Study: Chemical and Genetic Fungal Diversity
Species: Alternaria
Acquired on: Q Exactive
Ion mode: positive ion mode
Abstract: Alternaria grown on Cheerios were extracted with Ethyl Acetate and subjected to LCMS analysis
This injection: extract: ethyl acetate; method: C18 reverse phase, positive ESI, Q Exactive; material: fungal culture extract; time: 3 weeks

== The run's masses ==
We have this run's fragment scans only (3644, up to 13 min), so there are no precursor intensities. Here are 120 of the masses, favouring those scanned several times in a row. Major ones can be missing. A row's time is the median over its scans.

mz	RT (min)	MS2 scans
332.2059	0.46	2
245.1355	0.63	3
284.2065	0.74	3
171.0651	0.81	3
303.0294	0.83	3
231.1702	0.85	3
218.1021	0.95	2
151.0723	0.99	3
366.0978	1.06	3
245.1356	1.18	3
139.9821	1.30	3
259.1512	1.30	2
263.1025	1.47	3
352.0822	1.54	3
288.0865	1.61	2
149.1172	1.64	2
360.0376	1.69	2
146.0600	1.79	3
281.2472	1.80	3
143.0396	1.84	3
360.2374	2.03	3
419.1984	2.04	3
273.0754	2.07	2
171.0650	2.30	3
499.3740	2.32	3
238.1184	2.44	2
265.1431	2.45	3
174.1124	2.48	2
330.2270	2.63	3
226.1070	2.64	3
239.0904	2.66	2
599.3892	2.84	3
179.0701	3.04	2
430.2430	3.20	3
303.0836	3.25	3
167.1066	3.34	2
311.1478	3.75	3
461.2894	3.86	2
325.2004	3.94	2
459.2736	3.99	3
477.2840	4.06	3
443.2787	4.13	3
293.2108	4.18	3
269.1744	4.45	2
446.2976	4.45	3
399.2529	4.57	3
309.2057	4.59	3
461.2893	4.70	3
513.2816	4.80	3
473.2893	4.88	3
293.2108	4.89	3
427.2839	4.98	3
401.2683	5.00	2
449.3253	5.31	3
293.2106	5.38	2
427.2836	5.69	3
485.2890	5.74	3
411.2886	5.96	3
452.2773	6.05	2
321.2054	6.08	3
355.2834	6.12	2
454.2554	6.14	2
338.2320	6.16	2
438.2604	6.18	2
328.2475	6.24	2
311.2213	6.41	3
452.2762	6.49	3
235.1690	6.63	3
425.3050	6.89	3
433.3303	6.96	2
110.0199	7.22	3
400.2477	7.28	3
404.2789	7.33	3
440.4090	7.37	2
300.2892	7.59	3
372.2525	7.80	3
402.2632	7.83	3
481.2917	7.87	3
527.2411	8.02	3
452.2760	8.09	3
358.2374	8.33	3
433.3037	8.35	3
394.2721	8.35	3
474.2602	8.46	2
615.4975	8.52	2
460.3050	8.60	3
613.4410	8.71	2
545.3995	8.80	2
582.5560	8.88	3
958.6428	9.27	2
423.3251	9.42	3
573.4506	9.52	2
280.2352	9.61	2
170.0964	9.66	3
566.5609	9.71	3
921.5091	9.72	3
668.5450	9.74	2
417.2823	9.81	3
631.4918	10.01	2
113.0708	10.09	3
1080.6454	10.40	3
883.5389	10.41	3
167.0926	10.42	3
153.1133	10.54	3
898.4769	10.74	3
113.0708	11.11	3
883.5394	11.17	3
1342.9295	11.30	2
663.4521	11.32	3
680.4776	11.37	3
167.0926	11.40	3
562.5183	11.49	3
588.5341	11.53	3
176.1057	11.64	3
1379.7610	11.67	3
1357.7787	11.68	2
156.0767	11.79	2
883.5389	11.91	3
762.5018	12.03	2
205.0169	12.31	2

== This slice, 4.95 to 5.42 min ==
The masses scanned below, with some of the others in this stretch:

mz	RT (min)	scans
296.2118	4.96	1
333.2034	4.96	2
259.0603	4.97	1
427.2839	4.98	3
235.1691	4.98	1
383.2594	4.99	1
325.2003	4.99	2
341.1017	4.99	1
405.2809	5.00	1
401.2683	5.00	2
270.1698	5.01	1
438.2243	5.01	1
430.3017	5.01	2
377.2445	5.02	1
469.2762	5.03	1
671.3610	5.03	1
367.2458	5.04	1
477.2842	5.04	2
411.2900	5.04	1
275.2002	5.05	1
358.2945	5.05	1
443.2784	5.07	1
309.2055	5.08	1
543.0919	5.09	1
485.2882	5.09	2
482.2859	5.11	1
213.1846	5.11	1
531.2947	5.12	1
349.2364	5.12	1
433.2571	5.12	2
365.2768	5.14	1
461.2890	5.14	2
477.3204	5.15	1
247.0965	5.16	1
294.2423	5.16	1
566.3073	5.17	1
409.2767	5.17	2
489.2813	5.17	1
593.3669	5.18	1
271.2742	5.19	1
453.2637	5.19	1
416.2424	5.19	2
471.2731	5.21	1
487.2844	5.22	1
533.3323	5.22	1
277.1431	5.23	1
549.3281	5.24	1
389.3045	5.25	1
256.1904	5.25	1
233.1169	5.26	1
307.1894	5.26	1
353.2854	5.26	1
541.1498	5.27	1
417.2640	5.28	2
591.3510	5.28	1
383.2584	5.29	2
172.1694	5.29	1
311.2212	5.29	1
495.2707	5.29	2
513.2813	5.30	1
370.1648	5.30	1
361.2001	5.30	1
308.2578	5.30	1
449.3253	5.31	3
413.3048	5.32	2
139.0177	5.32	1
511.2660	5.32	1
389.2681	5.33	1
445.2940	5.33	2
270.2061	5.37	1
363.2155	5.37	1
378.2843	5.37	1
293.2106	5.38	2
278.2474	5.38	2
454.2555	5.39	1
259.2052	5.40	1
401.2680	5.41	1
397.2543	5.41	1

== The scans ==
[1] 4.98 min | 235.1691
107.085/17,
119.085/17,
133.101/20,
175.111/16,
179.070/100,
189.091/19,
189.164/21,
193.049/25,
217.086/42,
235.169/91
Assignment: Composition C15H23O2+; not identified further.

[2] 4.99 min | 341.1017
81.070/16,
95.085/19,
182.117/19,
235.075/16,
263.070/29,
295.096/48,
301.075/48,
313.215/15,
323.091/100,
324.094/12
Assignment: Ion C19H17O6+, likely [M+H]+ of C19H16O6; structure open.

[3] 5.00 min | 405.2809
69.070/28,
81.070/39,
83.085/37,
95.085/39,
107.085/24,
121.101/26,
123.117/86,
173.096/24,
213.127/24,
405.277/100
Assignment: Ranked ion formulas (unconfirmed): C25H41O2S+ 0.24. Fragments with one fitting formula: 123.117 C9H15+, 95.085 C7H11+, 83.085 C6H11+, 81.070 C6H9+, 69.070 C5H9+.

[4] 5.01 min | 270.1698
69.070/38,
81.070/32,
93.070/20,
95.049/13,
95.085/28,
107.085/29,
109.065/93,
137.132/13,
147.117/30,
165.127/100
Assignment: Composition C14H24NO4+; not identified further.

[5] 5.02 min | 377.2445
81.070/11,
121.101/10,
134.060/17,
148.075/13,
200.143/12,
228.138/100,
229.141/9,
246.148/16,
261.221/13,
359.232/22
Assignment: Ion formula probably C21H33N2O4+.

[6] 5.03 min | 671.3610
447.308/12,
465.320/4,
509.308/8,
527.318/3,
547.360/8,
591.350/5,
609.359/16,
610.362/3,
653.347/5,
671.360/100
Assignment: Ion C32H56NaO13+, likely [M+Na]+ of C32H56O13; structure open.

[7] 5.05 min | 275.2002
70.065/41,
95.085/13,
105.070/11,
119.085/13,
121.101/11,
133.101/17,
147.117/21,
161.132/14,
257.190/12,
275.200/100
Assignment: Neutral losses: H2O to 257.190. Fragments with one fitting formula: 161.132 C12H17+, 147.117 C11H15+, 133.101 C10H13+, 95.085 C7H11+, 70.065 C4H8N+.

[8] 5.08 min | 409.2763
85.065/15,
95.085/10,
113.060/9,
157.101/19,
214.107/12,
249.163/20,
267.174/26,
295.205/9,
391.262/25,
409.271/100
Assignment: Fragments with one fitting formula: 157.101 C12H13+, 113.060 C6H9O2+, 95.085 C7H11+, 85.065 C5H9O+.

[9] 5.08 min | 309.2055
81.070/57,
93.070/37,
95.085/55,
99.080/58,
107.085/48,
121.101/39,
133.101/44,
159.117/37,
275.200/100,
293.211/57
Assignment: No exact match. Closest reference: FA 18:2;O3 ([M+H-2H2O]+ 293.2111), shifted by +15.9949 (+O). Ion formula C18H29O4+. Most simply an extra oxygen (hydroxylated or oxidized form), position undetermined. Treat the relationship as a lead only.

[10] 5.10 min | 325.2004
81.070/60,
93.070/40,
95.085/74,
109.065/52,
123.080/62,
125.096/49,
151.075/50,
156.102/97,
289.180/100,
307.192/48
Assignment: Neutral losses: 2 H2O to 289.180. Fragments with one fitting formula: 125.096 C8H13O+, 123.080 C8H11O+, 109.065 C7H9O+, 95.085 C7H11+, 81.070 C6H9+.

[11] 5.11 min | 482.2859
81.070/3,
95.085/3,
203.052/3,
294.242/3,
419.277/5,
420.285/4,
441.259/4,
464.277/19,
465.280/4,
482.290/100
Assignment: Fragments with one fitting formula: 95.085 C7H11+, 81.070 C6H9+.

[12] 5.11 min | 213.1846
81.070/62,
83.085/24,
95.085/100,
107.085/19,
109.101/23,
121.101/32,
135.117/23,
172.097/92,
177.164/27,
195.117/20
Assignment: Ion C13H25O2+, likely [M+H]+ of C13H24O2; structure open.

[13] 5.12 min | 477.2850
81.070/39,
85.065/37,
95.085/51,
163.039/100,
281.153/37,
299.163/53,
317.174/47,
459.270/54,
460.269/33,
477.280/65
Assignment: Fragments with one fitting formula: 95.085 C7H11+, 85.065 C5H9O+, 81.070 C6H9+.

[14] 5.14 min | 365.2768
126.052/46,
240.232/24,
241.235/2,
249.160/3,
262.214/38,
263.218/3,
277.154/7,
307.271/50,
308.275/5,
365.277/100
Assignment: [M+Na]+ of C19H38N2O3: Lauramidopropyl betaine, CCCCCCCCCCCC(=O)NCCC[N+](C)(C)CC(=O)[O-], or an isomer much like it. Likely class: Carboxylic acids and derivatives.

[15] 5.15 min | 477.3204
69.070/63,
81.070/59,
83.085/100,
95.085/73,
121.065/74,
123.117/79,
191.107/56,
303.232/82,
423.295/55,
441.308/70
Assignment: Composition C28H45O6+; not identified further.

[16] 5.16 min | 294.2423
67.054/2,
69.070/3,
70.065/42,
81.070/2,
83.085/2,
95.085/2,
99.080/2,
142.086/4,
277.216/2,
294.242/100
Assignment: Composition C18H32NO2+; not identified further.

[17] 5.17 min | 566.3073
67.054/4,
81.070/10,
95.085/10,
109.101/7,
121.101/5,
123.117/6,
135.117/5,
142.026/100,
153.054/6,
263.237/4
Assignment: Composition C26H49NO10P+; not identified further.

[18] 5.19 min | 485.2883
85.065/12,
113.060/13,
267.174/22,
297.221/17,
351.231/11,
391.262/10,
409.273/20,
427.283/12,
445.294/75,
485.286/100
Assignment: Ion C27H42NaO6+, likely [M+Na]+ of C27H42O6; structure open.

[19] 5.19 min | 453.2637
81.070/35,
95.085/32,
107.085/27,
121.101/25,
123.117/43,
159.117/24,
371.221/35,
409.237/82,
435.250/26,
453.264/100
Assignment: Composition C28H37O5+; not identified further. A better scan would help confirm this.

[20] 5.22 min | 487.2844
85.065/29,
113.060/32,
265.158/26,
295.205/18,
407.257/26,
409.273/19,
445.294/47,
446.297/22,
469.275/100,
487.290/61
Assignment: Fragments with one fitting formula: 113.060 C6H9O2+, 85.065 C5H9O+.

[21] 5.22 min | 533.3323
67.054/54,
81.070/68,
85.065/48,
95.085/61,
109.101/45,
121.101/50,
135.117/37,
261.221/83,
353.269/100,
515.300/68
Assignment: Ion C27H49O10+, likely [M+H]+ of C27H48O10; structure open. Likely class: Fatty Acyls.

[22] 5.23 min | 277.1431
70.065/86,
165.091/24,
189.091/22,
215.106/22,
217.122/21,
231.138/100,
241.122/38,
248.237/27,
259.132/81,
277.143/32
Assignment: Neutral losses: H2O to 259.132, 2 H2O to 241.122, CH2O2 to 231.138, C2H4O2 to 217.122. Fragments with one fitting formula: 70.065 C4H8N+.

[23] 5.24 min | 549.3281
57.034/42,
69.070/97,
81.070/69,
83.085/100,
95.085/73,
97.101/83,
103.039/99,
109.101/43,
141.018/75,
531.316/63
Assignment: Ranked ion formulas (unconfirmed): C27H49O11+ 0.57; C28H45N4O7+ 0.20. If right, neutral C27H48O11, [M+H]+. Fragments with one fitting formula: 141.018 C6H5O4+, 103.039 C4H7O3+, 97.101 C7H13+, 83.085 C6H11+, 69.070 C5H9+.

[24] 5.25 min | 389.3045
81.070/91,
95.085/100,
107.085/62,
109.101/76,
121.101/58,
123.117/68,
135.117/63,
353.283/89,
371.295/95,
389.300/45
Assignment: Composition C25H41O3+; not identified further.

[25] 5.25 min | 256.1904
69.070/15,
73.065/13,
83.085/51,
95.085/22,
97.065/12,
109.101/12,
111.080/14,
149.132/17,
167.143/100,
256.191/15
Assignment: Composition C14H26NO3+; not identified further.

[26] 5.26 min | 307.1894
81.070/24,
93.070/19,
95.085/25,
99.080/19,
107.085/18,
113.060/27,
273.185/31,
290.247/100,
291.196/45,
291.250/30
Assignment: Composition C18H27O4+; not identified further. A better scan would help confirm this.

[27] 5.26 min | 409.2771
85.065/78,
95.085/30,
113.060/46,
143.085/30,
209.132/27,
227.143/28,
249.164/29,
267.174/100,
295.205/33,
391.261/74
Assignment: Fragments with one fitting formula: 143.085 C11H11+, 113.060 C6H9O2+, 95.085 C7H11+, 85.065 C5H9O+.

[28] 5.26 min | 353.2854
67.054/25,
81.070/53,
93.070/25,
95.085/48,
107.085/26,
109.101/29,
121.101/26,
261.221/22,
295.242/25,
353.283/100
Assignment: Fragments with one fitting formula: 109.101 C8H13+, 107.085 C8H11+, 95.085 C7H11+, 81.070 C6H9+, 67.054 C5H7+.

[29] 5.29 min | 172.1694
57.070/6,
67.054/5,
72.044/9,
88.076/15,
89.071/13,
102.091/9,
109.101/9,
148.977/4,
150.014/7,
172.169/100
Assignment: Ion C10H22NO+, likely [M+H]+ of C10H21NO; structure open.
Structure candidates for C10H21NO [M+H]+, most likely first: N-pentylpentanamide, CCCCCNC(=O)CCCC, p=0.14; Decanamide, CCCCCCCCCC(N)=O, p=0.10; other, p=0.76

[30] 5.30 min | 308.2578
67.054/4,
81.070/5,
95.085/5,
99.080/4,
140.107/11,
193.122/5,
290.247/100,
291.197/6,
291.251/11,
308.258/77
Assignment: Ion C19H34NO2+, likely [M+H]+ of C19H33NO2; structure open.
Structure candidates for C19H33NO2 [M+H]+, most likely first: Pumiliotoxin A, CCC(O)C(C)=CCC(C)C=C1CN2CCCC2C(C)(O)C1, p=0.12; CCC=C(C)C(O)CC(C)C=C1CN2CCCC2C(C)(O)C1, p=0.04; other, p=0.84

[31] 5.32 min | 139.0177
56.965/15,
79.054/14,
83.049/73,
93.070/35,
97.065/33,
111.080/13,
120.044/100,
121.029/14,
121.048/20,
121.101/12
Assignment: Probably not a sample metabolite as such: calcium adduct ion, CaC4H7N2O+. A better scan would help confirm this.

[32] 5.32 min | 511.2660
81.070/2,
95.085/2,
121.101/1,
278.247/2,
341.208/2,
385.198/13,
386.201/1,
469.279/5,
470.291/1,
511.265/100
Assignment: Ion formula probably C28H40NaO7+.

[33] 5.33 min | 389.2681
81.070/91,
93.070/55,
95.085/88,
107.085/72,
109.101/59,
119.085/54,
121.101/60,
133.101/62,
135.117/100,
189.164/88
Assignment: Level 3: related to the [M+H]+ ion of Bufalin, CC12CCC(O)CC1CCC1C2CCC2(C)C(c3ccc(=O)oc3)CCC12O, with +H2 (+2.0157 Da). So [M+H]+ of C24H36O4. Likely change: two more hydrogens (a reduced form). The scaffold is a hypothesis.

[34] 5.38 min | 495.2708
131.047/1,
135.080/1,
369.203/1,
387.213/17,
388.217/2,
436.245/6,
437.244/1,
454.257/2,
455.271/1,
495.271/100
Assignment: Ion formula probably C28H40NaO6+. Another ion of the same compound would help confirm this.

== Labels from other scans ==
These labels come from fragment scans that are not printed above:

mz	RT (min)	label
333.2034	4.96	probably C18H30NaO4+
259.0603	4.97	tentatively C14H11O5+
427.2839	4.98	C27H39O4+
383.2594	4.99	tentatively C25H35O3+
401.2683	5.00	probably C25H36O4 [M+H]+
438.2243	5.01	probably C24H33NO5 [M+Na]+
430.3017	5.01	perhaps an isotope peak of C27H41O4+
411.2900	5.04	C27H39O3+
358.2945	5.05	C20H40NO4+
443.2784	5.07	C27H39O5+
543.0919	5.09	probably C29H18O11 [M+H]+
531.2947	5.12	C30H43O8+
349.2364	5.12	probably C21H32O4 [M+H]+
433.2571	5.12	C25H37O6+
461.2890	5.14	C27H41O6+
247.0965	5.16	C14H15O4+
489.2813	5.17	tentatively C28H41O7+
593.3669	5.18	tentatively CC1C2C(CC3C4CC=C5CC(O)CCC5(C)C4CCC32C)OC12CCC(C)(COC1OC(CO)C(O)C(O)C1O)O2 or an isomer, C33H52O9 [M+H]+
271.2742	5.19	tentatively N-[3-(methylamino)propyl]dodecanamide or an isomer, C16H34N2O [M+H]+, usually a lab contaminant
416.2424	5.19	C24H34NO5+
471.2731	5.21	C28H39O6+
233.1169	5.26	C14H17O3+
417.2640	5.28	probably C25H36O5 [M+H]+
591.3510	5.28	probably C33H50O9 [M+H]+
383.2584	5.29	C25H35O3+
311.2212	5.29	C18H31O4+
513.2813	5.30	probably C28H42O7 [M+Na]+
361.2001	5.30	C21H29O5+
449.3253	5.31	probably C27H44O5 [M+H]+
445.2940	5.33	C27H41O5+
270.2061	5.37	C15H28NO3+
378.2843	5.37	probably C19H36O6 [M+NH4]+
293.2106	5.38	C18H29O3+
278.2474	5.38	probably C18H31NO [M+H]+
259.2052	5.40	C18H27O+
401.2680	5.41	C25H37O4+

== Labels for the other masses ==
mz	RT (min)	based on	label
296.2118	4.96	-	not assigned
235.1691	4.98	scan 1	C15H23O2+
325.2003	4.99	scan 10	not assigned
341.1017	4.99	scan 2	probably C19H16O6 [M+H]+
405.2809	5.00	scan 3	not assigned
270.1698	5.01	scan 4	C14H24NO4+
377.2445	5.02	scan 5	tentatively C21H33N2O4+
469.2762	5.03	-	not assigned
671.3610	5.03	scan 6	probably C32H56O13 [M+Na]+
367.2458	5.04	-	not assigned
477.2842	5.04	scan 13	not assigned
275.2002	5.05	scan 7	not assigned
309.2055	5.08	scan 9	C18H29O4+
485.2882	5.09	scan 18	probably C27H42O6 [M+Na]+
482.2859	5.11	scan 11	not assigned
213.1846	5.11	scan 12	probably C13H24O2 [M+H]+
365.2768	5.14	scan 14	Lauramidopropyl betaine or an isomer, C19H38N2O3 [M+Na]+, usually a lab contaminant
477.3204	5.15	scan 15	C28H45O6+
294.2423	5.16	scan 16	C18H32NO2+
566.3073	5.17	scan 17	C26H49NO10P+
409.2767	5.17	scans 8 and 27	not assigned
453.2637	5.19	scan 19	probably C28H37O5+
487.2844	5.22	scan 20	not assigned
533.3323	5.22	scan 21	probably C27H48O10 [M+H]+
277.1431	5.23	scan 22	not assigned
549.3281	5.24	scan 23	not assigned
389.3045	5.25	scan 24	C25H41O3+
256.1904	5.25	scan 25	C14H26NO3+
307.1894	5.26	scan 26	probably C18H27O4+
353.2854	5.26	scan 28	not assigned
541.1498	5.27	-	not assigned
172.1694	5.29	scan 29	probably C10H21NO [M+H]+
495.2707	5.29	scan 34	tentatively C28H40NaO6+
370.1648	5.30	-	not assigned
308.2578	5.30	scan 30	probably C19H33NO2 [M+H]+
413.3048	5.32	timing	probably [M+H-2H2O]+ of the molecule that gives 449.3253 (C27H44O5)
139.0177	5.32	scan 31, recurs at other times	probably a calcium adduct ion (perhaps background, or a peak's tail)
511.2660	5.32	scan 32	tentatively C28H40NaO7+
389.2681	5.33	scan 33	probably C24H36O4 [M+H]+
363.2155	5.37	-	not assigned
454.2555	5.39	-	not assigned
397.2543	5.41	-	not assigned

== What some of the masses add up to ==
- At 5.31 min, 2 masses probably come from one molecule, C27H44O5: 449.3253 [M+H]+ and 413.3048 [M+H-2H2O]+.